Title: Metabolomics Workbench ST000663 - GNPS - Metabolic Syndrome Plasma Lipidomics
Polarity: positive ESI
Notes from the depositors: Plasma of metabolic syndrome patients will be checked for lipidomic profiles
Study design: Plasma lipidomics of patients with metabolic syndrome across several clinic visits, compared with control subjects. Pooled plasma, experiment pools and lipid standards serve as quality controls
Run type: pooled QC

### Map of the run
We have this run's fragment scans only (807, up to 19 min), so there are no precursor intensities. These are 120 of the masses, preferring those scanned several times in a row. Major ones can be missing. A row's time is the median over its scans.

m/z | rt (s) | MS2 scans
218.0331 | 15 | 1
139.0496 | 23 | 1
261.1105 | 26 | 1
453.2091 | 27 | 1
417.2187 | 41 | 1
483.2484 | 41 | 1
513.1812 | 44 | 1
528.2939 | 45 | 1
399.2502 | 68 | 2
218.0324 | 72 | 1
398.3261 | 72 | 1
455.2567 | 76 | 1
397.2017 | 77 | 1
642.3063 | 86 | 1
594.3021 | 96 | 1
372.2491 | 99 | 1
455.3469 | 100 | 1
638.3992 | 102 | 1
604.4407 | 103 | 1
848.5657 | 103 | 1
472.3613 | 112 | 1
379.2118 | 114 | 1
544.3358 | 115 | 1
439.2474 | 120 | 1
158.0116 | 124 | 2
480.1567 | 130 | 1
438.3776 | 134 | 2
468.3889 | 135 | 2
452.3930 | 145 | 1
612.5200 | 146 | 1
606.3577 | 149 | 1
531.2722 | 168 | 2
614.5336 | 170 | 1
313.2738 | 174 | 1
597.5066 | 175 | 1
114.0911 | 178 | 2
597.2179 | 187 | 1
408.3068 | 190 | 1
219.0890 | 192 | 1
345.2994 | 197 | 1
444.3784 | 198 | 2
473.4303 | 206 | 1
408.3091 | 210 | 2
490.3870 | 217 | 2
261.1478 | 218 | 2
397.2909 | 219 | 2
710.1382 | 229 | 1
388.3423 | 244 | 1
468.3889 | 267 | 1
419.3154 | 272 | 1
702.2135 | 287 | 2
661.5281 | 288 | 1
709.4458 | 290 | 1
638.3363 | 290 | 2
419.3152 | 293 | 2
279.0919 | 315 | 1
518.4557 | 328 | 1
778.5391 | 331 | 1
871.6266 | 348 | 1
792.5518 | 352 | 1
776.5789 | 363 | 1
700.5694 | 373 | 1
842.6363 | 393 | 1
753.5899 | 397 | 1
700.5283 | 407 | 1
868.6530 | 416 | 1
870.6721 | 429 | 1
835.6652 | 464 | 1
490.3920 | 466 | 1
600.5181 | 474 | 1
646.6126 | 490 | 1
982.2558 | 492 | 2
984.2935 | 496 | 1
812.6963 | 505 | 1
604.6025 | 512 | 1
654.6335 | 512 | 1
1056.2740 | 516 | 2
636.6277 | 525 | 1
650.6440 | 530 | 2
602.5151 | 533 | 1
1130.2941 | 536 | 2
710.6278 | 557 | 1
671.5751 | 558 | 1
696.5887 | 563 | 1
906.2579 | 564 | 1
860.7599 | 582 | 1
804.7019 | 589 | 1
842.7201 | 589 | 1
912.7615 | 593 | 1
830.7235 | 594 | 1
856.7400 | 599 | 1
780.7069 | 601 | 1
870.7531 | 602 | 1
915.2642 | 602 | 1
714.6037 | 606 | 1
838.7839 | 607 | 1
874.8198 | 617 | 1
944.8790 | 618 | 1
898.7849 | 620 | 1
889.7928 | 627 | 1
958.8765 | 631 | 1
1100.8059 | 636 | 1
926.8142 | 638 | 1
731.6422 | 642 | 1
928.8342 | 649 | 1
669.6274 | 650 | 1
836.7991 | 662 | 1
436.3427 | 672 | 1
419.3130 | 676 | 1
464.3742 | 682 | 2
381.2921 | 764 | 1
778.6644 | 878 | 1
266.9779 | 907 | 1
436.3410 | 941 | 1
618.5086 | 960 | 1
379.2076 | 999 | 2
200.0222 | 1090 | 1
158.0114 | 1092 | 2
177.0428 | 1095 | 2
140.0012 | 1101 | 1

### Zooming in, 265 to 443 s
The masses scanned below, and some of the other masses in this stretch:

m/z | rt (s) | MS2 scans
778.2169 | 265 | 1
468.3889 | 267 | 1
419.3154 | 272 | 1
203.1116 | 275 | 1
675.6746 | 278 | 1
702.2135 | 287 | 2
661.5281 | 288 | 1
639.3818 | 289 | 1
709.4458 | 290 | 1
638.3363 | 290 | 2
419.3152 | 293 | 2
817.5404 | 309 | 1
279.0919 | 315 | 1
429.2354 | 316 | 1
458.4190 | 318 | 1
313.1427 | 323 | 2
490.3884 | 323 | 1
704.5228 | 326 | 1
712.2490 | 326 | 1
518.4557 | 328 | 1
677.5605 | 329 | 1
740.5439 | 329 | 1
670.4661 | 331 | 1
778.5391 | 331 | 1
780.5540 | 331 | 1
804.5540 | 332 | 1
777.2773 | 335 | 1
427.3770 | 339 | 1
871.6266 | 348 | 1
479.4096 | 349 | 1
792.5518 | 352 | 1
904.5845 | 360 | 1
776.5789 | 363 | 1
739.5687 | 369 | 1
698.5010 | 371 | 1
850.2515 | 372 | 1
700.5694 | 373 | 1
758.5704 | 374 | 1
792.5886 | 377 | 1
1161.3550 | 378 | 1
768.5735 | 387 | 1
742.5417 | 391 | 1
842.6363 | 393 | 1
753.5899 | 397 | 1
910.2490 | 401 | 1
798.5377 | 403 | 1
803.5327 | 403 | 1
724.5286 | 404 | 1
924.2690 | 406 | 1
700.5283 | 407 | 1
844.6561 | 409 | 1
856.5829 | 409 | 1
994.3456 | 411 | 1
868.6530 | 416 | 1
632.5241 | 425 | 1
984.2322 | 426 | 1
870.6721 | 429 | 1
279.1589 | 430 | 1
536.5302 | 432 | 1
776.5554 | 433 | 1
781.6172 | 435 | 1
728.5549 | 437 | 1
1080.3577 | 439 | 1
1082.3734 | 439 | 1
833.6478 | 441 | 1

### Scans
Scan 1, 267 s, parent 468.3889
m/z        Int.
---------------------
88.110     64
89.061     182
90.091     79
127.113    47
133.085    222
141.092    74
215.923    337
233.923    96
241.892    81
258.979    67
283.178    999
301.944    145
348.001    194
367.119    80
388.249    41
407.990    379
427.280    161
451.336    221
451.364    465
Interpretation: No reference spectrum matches. No formula scored well. Precursor loses NH3 to 451.364. By mass alone: 90.091 C4H12NO+.

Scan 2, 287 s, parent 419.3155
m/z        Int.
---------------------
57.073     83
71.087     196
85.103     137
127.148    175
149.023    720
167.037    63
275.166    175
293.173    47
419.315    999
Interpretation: Ion formula C26H43O4+; adduct and structure open. A better scan would help confirm this. Estimated probability 0.96.
Possible structures for C26H42O4 [M+H]+ (probability):
bis(3,4,4-trimethylhexyl) benzene-1,2-dicarboxylate, CCC(C)(C)C(C)CCOC(=O)c1ccccc1C(=O)OCCC(C)C(C)(C)CC (7%)
Diisononyl phthalate, CC(C)CCCCCCOC(=O)c1ccccc1C(=O)OCCCCCCC(C)C (6%)
2-(16-methylheptadecoxycarbonyl)benzoic acid, CC(C)CCCCCCCCCCCCCCCOC(=O)c1ccccc1C(=O)O (4%)
other (83%)
Annotated peaks:
127.148 C9H19+
149.023 C8H5O3+
293.173 C17H25O4+
419.315 C26H43O4+ (precursor)

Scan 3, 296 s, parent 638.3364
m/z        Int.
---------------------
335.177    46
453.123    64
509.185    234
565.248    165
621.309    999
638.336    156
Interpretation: Best ion formula, uncertain: C33H54NO7P2+. Estimated probability 0.59.
Possible structures for C33H50O7P2 [M+NH4]+ (probability):
CC(C)(C)c1ccc(OP2OCC3(CO2)COP(=O)(Oc2ccc(C(C)(C)C)cc2C(C)(C)C)OC3)c(C(C)(C)C)c1 (39%)
other (61%)
Annotated peaks:
335.177 C19H28O3P+
453.123 C21H27O7P2+
509.185 C25H35O7P2+
565.248 C29H43O7P2+ (C4H11N lost)
621.309 C33H51O7P2+ (NH3 lost)
638.336 C33H54NO7P2+ (precursor)

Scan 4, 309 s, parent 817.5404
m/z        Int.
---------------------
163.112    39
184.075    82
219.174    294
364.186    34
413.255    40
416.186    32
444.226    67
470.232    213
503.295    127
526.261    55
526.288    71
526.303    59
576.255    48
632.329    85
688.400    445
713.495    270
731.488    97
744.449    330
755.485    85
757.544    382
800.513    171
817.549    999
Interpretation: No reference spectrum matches. No formula scored well. Precursor loses NH3 to 800.513. By mass alone: 163.112 C11H15O+.

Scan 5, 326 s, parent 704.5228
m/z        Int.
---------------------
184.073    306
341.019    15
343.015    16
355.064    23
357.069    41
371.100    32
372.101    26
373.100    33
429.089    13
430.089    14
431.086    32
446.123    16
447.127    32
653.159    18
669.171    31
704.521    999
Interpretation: Lipid: PC 30:1 (C38H74NO8P, [M+H]+). Only the total of carbons and double bonds is known.
Annotated peaks:
184.073 C5H15NO4P+
704.521 C38H75NO8P+ (precursor)

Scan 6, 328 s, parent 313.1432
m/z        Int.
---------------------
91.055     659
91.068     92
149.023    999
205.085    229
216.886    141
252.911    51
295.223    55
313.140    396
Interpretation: [M+H]+ of C19H20O4; probably Benzyl butyl phthalate, CCCCOC(=O)c1ccccc1C(=O)OCc1ccccc1 or a near isomer. A better scan would help confirm this. Estimated probability 0.85.
Annotated peaks:
149.023 C8H5O3+
205.085 C12H13O3+
313.140 C19H21O4+ (precursor)

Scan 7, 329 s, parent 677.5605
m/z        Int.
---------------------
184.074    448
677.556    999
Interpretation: Ion C37H78N2O6P+, likely [M+H]+ of C37H77N2O6P; structure open. Estimated probability 0.93. Likely class: Sphingolipids.
Annotated peaks:
184.074 C5H15NO4P+
677.556 C37H78N2O6P+ (precursor)

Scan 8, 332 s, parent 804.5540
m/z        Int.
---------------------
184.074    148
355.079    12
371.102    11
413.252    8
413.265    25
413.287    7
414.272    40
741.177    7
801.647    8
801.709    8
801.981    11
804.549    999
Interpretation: Fragments are those of a phosphatidylcholine. Mass fits PC 38:7, C46H78NO8P, as [M+H]+.
Annotated peaks:
184.074 C5H15NO4P+
371.102 C20H20O5P+
413.265 C19H42O7P+
804.549 C46H79NO8P+ (precursor)

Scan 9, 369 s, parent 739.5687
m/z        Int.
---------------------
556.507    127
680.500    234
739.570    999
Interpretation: Ion C40H81N2NaO6P+, likely [M+Na]+ of C40H81N2O6P; structure open. Estimated probability 0.95. Likely class: Sphingolipids.
Annotated peaks:
680.500 C37H72NNaO6P+ (C3H9N lost)
739.570 C40H81N2NaO6P+ (precursor)

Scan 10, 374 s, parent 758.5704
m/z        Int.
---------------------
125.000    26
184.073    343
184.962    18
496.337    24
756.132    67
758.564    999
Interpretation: phosphatidylcholine; PC 34:2; C42H80NO8P; [M+H]+.
Annotated peaks:
125.000 C2H6O4P+
184.073 C5H15NO4P+
496.337 C24H51NO7P+
758.564 C42H81NO8P+ (precursor)

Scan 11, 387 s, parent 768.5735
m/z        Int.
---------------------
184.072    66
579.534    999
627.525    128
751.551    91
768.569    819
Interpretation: [M+NH4]+ of PG 34:0, C40H79O10P (rule-based lipid annotation).
Annotated peaks:
579.534 C37H71O4+
751.551 C40H80O10P+ (NH3 lost)
768.569 C40H83NO10P+ (precursor)

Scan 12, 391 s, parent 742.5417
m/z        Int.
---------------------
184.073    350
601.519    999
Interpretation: Ion formula C41H77NO8P+; adduct and structure open. Estimated probability 0.98. Likely class: Glycerophospholipids.
Annotated peaks:
184.073 C5H15NO4P+
601.519 C39H69O4+

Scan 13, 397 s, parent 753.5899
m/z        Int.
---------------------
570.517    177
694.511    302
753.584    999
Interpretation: Ion C41H83N2NaO6P+, likely [M+Na]+ of C41H83N2O6P; structure open. Estimated probability 0.97. Likely class: Sphingolipids.
Annotated peaks:
694.511 C38H74NNaO6P+ (C3H9N lost)
753.584 C41H83N2NaO6P+ (precursor)

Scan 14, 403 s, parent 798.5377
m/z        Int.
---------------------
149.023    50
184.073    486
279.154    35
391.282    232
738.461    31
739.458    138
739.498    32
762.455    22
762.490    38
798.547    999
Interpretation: Best ion formula, uncertain: C45H78NNaO7P+. This ion alone may not settle the call. Estimated probability 0.72.
Annotated peaks:
149.023 C8H5O3+
798.547 C45H78NNaO7P+ (precursor)

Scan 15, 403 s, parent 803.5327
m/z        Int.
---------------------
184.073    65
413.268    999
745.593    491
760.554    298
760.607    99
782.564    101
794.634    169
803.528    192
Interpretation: Best ion formula, uncertain: C45H81KO7P+. This ion alone may not settle the call.

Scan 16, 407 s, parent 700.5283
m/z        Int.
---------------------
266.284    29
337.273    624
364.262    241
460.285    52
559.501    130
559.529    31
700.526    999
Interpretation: A weak lead: PE O-34:3, C39H74NO7P, [M+H]+. Estimated probability 0.57.
Annotated peaks:
266.284 C18H36N+
337.273 C21H37O3+
700.526 C39H75NO7P+ (precursor)

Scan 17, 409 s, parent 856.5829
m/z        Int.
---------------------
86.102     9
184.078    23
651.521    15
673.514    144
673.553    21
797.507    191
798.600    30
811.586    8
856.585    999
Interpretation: Ion C48H84NNaO8P+, likely [M+Na]+ of C48H84NO8P; structure open. Estimated probability 0.89. Likely class: Glycerophospholipids.
Annotated peaks:
797.507 C45H75NaO8P+ (C3H9N lost)
856.585 C48H84NNaO8P+ (precursor)

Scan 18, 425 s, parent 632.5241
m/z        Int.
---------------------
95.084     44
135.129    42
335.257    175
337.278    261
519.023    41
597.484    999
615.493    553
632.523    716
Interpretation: Ion formula C39H70NO5+; adduct and structure open. Estimated probability 0.98. Likely class: Glycerolipids. A better scan would help confirm this.
Annotated peaks:
335.257 C21H35O3+
337.278 C24H35N+•
597.484 C39H65O4+ (H2O + NH3 lost)
632.523 C39H70NO5+ (precursor)

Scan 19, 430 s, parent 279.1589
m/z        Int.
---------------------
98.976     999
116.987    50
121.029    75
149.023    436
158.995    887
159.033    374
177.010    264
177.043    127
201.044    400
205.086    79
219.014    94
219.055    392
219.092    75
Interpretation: Probably not a sample metabolite as such: calcium adduct ion, CaC10H27N2O4+. Estimated probability 0.73.

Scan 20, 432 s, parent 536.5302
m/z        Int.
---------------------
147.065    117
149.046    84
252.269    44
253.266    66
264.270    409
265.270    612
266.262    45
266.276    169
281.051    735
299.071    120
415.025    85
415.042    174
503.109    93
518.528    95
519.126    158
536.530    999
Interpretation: Best ion formula, uncertain: C35H68NO2+. What was isolated is the M+2 isotope of that ion.

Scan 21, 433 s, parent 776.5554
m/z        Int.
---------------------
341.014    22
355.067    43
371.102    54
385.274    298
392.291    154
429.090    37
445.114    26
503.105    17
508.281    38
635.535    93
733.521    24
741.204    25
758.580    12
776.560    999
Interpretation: Ion C45H79NO7P+, likely [M+H]+ of C45H78NO7P; structure open. Estimated probability 0.95. Likely class: Glycerophospholipids.
Annotated peaks:
371.102 C20H20O5P+
385.274 C25H37O3+
392.291 C20H43NO4P+
508.281 C27H43NO6P+
776.560 C45H79NO7P+ (precursor)

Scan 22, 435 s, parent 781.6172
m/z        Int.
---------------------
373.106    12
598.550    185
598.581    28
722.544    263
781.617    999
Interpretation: Ion C43H87N2NaO6P+, likely [M+Na]+ of C43H87N2O6P; structure open. Estimated probability 0.92. Likely class: Sphingolipids.
Annotated peaks:
722.544 C40H78NNaO6P+ (C3H9N lost)
781.617 C43H87N2NaO6P+ (precursor)

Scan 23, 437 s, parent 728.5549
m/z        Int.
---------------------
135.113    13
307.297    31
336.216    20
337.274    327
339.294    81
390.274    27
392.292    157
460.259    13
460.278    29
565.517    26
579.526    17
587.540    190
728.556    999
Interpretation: A weak lead: PE O-36:3, C41H78NO7P, [M+H]+. Estimated probability 0.51.
Annotated peaks:
336.216 C19H30NO4+
337.274 C21H37O3+
565.517 C36H69O4+
587.540 C39H71O3+
728.556 C41H79NO7P+ (precursor)

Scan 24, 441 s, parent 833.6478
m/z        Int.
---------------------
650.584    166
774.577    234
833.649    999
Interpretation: Likely the lipid SM 42:3;O2 (C47H91N2O6P, [M+Na]+). Estimated probability 0.80.
Annotated peaks:
774.577 C44H82NNaO6P+ (C3H9N lost)
833.649 C47H91N2NaO6P+ (precursor)

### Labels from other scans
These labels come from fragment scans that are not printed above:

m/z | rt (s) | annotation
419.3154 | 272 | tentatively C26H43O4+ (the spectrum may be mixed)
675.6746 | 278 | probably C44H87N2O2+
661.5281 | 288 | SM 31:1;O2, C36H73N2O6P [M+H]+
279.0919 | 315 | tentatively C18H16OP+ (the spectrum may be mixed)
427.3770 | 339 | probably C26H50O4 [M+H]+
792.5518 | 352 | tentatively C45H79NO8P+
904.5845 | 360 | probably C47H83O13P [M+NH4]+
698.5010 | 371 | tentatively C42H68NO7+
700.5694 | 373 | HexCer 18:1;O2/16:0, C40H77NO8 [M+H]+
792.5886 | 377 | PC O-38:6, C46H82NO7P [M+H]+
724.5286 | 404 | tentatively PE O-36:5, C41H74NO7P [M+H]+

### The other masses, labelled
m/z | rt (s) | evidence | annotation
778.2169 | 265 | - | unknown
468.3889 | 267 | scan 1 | unknown
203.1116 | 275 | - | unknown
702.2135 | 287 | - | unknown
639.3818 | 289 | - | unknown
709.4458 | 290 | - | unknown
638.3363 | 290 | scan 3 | tentatively C33H54NO7P2+
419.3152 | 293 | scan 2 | probably C26H43O4+
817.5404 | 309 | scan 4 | unknown
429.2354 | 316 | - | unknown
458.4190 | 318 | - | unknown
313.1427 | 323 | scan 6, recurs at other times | likely Benzyl butyl phthalate or an isomer, C19H20O4 [M+H]+, usually a lab contaminant (perhaps background, or a peak's tail)
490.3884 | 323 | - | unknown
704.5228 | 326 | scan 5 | PC 30:1, C38H74NO8P [M+H]+
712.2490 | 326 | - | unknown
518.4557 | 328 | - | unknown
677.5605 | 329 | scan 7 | probably C37H77N2O6P [M+H]+
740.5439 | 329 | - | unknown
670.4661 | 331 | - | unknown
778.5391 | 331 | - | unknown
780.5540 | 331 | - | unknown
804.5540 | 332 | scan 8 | PC 38:7, C46H78NO8P [M+H]+
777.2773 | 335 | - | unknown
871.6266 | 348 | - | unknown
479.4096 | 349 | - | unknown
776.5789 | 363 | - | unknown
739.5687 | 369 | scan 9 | probably C40H81N2O6P [M+Na]+
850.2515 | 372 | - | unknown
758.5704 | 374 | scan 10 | PC 34:2, C42H80NO8P [M+H]+
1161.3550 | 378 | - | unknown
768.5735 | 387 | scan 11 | PG 34:0 or its isomer BMP, C40H79O10P [M+NH4]+
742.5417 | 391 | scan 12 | C41H77NO8P+
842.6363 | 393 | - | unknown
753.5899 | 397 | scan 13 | probably C41H83N2O6P [M+Na]+
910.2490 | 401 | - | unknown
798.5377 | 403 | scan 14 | tentatively C45H78NNaO7P+
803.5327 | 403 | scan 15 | tentatively C45H81KO7P+
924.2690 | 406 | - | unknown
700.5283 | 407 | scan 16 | tentatively PE O-34:3, C39H74NO7P [M+H]+
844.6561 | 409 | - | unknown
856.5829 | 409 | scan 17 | probably C48H84NO8P [M+Na]+
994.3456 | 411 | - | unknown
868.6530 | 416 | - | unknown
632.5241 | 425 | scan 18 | probably C39H70NO5+
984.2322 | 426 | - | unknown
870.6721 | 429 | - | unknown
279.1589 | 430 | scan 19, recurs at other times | probably a calcium adduct ion (perhaps background, or a peak's tail)
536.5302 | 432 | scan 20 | perhaps an isotope peak of C35H68NO2+
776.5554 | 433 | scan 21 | probably C45H78NO7P [M+H]+
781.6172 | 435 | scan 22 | probably C43H87N2O6P [M+Na]+
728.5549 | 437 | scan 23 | tentatively PE O-36:3, C41H78NO7P [M+H]+
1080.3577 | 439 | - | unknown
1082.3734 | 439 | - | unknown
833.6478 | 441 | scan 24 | likely SM 42:3;O2, C47H91N2O6P [M+Na]+